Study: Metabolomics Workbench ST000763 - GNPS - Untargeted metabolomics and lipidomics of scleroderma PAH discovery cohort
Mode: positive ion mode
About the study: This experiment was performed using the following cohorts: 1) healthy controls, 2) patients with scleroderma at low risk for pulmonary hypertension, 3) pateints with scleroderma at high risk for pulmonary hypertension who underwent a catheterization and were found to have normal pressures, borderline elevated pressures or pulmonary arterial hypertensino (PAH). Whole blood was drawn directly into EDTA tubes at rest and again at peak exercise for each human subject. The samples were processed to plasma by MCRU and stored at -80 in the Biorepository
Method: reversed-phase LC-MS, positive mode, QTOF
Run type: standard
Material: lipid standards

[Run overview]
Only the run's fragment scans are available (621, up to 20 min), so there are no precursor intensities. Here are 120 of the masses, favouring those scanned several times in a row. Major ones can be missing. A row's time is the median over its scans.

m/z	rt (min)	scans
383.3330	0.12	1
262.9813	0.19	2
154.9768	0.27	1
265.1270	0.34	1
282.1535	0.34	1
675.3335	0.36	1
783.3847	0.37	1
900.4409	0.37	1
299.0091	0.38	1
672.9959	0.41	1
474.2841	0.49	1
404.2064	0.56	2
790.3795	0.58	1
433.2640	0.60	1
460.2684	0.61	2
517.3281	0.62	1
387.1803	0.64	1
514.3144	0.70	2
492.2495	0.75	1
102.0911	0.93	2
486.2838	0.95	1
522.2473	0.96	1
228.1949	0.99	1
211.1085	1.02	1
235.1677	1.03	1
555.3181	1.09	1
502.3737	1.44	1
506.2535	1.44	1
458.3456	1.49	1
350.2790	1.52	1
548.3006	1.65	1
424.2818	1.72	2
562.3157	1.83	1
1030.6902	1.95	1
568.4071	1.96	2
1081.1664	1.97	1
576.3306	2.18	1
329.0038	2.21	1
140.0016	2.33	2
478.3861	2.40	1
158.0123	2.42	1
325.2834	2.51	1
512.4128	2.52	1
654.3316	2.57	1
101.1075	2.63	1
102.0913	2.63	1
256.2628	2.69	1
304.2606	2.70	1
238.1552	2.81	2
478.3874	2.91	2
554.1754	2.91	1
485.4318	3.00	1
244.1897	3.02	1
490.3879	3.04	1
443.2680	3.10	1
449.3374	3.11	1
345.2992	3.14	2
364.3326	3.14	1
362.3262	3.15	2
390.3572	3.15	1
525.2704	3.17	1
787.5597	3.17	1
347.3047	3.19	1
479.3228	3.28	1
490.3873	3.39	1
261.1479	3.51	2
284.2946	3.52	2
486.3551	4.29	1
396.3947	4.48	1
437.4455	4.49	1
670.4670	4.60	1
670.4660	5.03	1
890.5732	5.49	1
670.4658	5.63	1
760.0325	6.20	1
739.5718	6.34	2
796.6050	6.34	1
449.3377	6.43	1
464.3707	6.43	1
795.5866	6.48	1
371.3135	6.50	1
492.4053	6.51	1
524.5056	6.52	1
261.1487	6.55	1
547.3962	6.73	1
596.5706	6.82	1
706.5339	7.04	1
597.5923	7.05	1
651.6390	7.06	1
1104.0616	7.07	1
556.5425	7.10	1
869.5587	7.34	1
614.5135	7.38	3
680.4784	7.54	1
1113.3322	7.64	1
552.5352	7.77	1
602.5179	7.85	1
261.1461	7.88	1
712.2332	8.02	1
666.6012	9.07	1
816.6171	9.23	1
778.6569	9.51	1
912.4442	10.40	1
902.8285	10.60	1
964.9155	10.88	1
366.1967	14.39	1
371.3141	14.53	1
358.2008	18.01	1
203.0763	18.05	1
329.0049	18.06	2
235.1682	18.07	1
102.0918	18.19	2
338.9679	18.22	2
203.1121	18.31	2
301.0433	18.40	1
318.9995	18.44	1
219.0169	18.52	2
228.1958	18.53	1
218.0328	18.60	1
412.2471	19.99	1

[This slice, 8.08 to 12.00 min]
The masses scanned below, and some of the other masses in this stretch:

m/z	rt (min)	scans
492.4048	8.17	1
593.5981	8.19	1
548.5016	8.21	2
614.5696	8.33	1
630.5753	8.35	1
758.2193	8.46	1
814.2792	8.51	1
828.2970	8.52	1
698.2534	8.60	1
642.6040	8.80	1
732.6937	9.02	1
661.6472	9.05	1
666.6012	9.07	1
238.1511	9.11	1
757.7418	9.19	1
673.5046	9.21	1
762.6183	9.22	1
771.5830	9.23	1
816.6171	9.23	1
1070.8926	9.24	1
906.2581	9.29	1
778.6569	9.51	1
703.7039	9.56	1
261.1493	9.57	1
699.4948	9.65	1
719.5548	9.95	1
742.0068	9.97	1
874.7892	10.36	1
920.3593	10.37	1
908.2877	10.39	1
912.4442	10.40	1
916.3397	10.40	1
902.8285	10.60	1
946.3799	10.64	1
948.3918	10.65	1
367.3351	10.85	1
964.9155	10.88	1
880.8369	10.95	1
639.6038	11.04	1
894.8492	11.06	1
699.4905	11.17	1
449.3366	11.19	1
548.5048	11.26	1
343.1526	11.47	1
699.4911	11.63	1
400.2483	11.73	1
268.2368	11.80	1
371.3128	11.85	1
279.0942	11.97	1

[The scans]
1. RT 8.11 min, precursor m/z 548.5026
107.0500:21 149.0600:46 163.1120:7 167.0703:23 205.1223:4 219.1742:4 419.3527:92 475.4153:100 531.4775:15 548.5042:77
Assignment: Likely Irganox 1076, CCCCCCCCCCCCCCCCCCOC(=O)CCc1cc(C(C)(C)C)c(O)c(C(C)(C)C)c1 or a close isomer (C35H62O3, [M+NH4]+). (p = 0.87). Likely class: Fatty Acyls.
Peak formulas, by exact mass: 107.0500: C7H7O+ | 149.0600: C9H9O2+ | 163.1120: C11H15O+ | 167.0703: C9H11O3+ | 205.1223: C13H17O2+ | 419.3527: C27H47O3+ | 475.4153: C31H55O3+ loss of C4H11N | 531.4775: C35H63O3+ loss of NH3 | 548.5042: C35H66NO3+ precursor
Structure candidates for C35H62O3 [M+NH4]+, most likely first: Irganox 1076, CCCCCCCCCCCCCCCCCCOC(=O)CCc1cc(C(C)(C)C)c(O)c(C(C)(C)C)c1 0.39 | octadecyl 3-(2,3-ditert-butyl-4-hydroxyphenyl)propanoate, CCCCCCCCCCCCCCCCCCOC(=O)CCc1ccc(O)c(C(C)(C)C)c1C(C)(C)C 0.03 | other 0.58

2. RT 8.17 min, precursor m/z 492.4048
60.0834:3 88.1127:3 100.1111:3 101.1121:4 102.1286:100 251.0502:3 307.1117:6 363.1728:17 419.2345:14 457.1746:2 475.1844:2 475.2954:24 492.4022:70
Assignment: By mass alone: 102.1286 C6H16N+. Tentative formulas, best first: C30H54NO4+, score 0.21. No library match.

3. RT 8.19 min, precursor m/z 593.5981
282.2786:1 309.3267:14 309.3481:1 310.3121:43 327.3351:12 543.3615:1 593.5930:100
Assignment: Tentative formulas, best first: C38H77N2O2+, score 0.59. If right, neutral C38H76N2O2, [M+H]+. Assuming C38H77N2O2+: peaks explained: 310.3121 C20H40NO+, 309.3267 C20H41N2+. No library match.

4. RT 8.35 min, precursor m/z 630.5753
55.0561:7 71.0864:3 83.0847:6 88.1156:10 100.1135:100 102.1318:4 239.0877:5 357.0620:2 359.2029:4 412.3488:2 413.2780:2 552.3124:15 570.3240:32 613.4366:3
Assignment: By mass alone: 100.1135 C6H14N+, 83.0847 C6H11+. No formula scored well. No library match.

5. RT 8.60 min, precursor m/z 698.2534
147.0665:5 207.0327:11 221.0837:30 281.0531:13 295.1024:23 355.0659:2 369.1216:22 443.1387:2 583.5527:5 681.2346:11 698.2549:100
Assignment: Likely siloxane background ion. (p = 0.95)

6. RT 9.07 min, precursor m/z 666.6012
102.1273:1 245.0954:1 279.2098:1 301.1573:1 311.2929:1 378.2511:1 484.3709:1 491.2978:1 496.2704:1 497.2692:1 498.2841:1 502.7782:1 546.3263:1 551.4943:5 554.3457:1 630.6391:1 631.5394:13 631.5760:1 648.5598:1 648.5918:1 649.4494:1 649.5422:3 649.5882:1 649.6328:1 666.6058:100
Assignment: Best ion formula, uncertain: C41H80NO5+.

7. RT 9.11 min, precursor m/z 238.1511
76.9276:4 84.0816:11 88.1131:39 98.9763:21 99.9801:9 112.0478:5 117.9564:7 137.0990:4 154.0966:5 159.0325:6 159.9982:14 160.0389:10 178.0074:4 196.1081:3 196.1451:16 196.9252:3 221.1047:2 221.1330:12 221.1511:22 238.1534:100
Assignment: No formula scored well. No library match.

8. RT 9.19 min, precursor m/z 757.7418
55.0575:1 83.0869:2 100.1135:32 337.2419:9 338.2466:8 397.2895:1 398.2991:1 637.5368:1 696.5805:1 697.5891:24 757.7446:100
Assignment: By mass alone: 100.1135 C6H14N+, 83.0869 C6H11+. No formula scored well. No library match.

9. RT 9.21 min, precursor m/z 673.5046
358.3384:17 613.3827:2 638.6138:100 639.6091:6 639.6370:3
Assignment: Likely inorganic or metal-containing ion. This scan alone may not settle the call. (p = 0.77)

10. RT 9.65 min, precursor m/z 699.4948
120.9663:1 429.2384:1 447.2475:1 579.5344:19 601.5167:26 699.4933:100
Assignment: Likely formula C37H73O8P ([M+Na]+, ion C37H73NaO8P+). (p = 0.80). Likely class: Glycerophospholipids.
Peak formulas, by exact mass: 579.5344: C35H72NaO4+ | 601.5167: C37H70NaO4+ loss of H3PO4 | 699.4933: C37H73NaO8P+ precursor

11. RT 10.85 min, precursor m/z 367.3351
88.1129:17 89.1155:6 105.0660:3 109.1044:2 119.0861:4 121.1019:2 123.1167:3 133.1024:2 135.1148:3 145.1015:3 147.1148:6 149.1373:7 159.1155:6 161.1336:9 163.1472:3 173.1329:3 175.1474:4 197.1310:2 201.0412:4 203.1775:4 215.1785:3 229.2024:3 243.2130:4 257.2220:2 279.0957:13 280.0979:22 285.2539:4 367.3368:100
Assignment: Best ion formula, uncertain: C27H43+. This scan alone may not settle the call.

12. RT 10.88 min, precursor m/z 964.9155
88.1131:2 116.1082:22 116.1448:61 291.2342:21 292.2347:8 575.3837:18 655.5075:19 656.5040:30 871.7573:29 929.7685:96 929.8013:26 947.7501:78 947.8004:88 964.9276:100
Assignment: By mass alone: 116.1448 C7H18N+, 116.1082 C6H14NO+. No formula scored well. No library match.

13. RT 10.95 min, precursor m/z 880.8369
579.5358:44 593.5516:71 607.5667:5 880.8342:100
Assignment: Likely formula C55H106O6 ([M+NH4]+, ion C55H110NO6+). This scan alone may not settle the call. (p = 0.72).
Peak formulas, by exact mass: 579.5358: C37H71O4+ | 593.5516: C38H73O4+ | 607.5667: C39H75O4+ | 880.8342: C55H110NO6+ precursor

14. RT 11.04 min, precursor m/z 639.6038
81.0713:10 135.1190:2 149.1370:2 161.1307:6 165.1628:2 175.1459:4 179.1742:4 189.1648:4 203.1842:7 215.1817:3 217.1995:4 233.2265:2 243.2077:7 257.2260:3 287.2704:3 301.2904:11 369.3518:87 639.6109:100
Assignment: By mass alone: 81.0713 C6H9+. Tentative formulas, best first: C44H79O2+, score 0.40. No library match.

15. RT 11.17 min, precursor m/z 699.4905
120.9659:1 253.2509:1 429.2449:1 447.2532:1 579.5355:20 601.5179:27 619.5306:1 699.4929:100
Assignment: Mass differences fit H3PO4 to 601.5179. Tentative formulas, best first: C37H73NaO8P+, score 0.50. If right, neutral C37H73O8P, [M+Na]+. Assuming C37H73NaO8P+: assigned product ions: 601.5179 C37H70NaO4+, 579.5355 C35H72NaO4+. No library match.

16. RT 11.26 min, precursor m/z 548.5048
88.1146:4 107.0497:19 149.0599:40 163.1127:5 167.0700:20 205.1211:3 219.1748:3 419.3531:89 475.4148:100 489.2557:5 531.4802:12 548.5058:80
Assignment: Likely Irganox 1076, CCCCCCCCCCCCCCCCCCOC(=O)CCc1cc(C(C)(C)C)c(O)c(C(C)(C)C)c1 or a close isomer (C35H62O3, [M+NH4]+). (p = 0.87). Likely class: Fatty Acyls.
Peak formulas, by exact mass: 107.0497: C7H7O+ | 149.0599: C9H9O2+ | 163.1127: C11H15O+ | 167.0700: C9H11O3+ | 419.3531: C27H47O3+ | 475.4148: C31H55O3+ loss of C4H11N | 531.4802: C35H63O3+ loss of NH3 | 548.5058: C35H66NO3+ precursor
Structure candidates for C35H62O3 [M+NH4]+, most likely first: Irganox 1076, CCCCCCCCCCCCCCCCCCOC(=O)CCc1cc(C(C)(C)C)c(O)c(C(C)(C)C)c1 0.39 | octadecyl 3-(2,3-ditert-butyl-4-hydroxyphenyl)propanoate, CCCCCCCCCCCCCCCCCCOC(=O)CCc1ccc(O)c(C(C)(C)C)c1C(C)(C)C 0.03 | other 0.58

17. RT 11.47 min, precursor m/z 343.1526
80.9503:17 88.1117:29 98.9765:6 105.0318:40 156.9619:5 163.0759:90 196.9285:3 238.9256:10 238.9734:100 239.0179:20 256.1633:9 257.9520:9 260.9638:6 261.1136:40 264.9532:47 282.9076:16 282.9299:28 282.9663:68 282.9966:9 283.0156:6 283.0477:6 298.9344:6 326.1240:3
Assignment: Best ion formula, uncertain: C20H23O5+.

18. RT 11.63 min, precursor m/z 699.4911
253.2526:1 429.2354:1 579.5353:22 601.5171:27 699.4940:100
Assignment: Likely formula C37H73O8P ([M+Na]+, ion C37H73NaO8P+). (p = 0.80). Likely class: Glycerophospholipids.
Peak formulas, by exact mass: 579.5353: C35H72NaO4+ | 601.5171: C37H70NaO4+ loss of H3PO4 | 699.4940: C37H73NaO8P+ precursor

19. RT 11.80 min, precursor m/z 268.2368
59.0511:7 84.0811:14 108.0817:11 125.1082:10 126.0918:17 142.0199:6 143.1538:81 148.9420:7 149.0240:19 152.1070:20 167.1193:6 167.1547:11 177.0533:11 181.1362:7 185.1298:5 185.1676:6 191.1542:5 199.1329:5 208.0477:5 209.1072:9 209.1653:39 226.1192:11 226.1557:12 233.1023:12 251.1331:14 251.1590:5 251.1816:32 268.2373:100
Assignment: Mass differences fit C3H9N to 209.1653. By mass alone: 167.1547 C10H19N2+, 143.1538 C8H19N2+, 84.0811 C5H10N+. No formula scored well. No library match.

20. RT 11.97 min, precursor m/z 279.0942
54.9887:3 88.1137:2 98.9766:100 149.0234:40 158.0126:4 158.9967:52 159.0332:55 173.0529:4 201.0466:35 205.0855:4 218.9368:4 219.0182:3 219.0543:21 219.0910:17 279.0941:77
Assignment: The ion is C18H16OP+. Much of the strong signal is not assigned to this ion.

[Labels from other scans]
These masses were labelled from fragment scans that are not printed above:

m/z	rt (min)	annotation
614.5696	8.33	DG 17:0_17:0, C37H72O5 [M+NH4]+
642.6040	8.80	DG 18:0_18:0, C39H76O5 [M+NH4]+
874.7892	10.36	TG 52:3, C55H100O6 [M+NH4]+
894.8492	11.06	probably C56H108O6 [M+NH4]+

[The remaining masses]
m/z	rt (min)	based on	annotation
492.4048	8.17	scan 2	unassigned
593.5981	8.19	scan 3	unassigned
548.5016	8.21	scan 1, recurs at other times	likely Irganox 1076 or an isomer, C35H62O3 [M+NH4]+, usually a lab contaminant (perhaps background, or a peak's tail)
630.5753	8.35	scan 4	unassigned
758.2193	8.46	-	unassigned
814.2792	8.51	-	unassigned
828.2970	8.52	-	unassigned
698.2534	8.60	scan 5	probably a siloxane background ion
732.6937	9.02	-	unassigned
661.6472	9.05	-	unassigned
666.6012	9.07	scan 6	tentatively C41H80NO5+
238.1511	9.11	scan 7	unassigned
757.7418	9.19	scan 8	unassigned
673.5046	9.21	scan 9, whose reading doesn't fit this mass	unassigned
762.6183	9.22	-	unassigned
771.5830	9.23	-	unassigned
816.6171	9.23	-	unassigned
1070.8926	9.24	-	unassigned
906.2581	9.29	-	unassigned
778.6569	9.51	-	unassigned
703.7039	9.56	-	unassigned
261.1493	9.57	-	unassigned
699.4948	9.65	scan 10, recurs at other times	probably C37H73O8P [M+Na]+ (perhaps background, or a peak's tail)
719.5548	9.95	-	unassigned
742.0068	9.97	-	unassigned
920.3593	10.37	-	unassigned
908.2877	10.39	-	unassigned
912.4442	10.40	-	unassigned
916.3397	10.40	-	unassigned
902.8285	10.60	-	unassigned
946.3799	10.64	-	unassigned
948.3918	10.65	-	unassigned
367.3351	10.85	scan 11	tentatively C27H43+
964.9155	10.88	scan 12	unassigned
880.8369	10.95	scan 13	probably C55H106O6 [M+NH4]+
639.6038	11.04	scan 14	unassigned
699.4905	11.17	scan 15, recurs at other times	unassigned (perhaps background, or a peak's tail)
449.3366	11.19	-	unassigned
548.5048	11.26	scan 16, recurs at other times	likely Irganox 1076 or an isomer, C35H62O3 [M+NH4]+, usually a lab contaminant (perhaps background, or a peak's tail)
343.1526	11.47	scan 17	tentatively C20H23O5+
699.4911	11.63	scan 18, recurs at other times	probably C37H73O8P [M+Na]+ (perhaps background, or a peak's tail)
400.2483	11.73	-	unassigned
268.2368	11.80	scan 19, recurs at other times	unassigned (perhaps background, or a peak's tail)
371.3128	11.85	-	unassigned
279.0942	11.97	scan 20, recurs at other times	probably C18H16OP+ (the spectrum may be mixed) (perhaps background, or a peak's tail)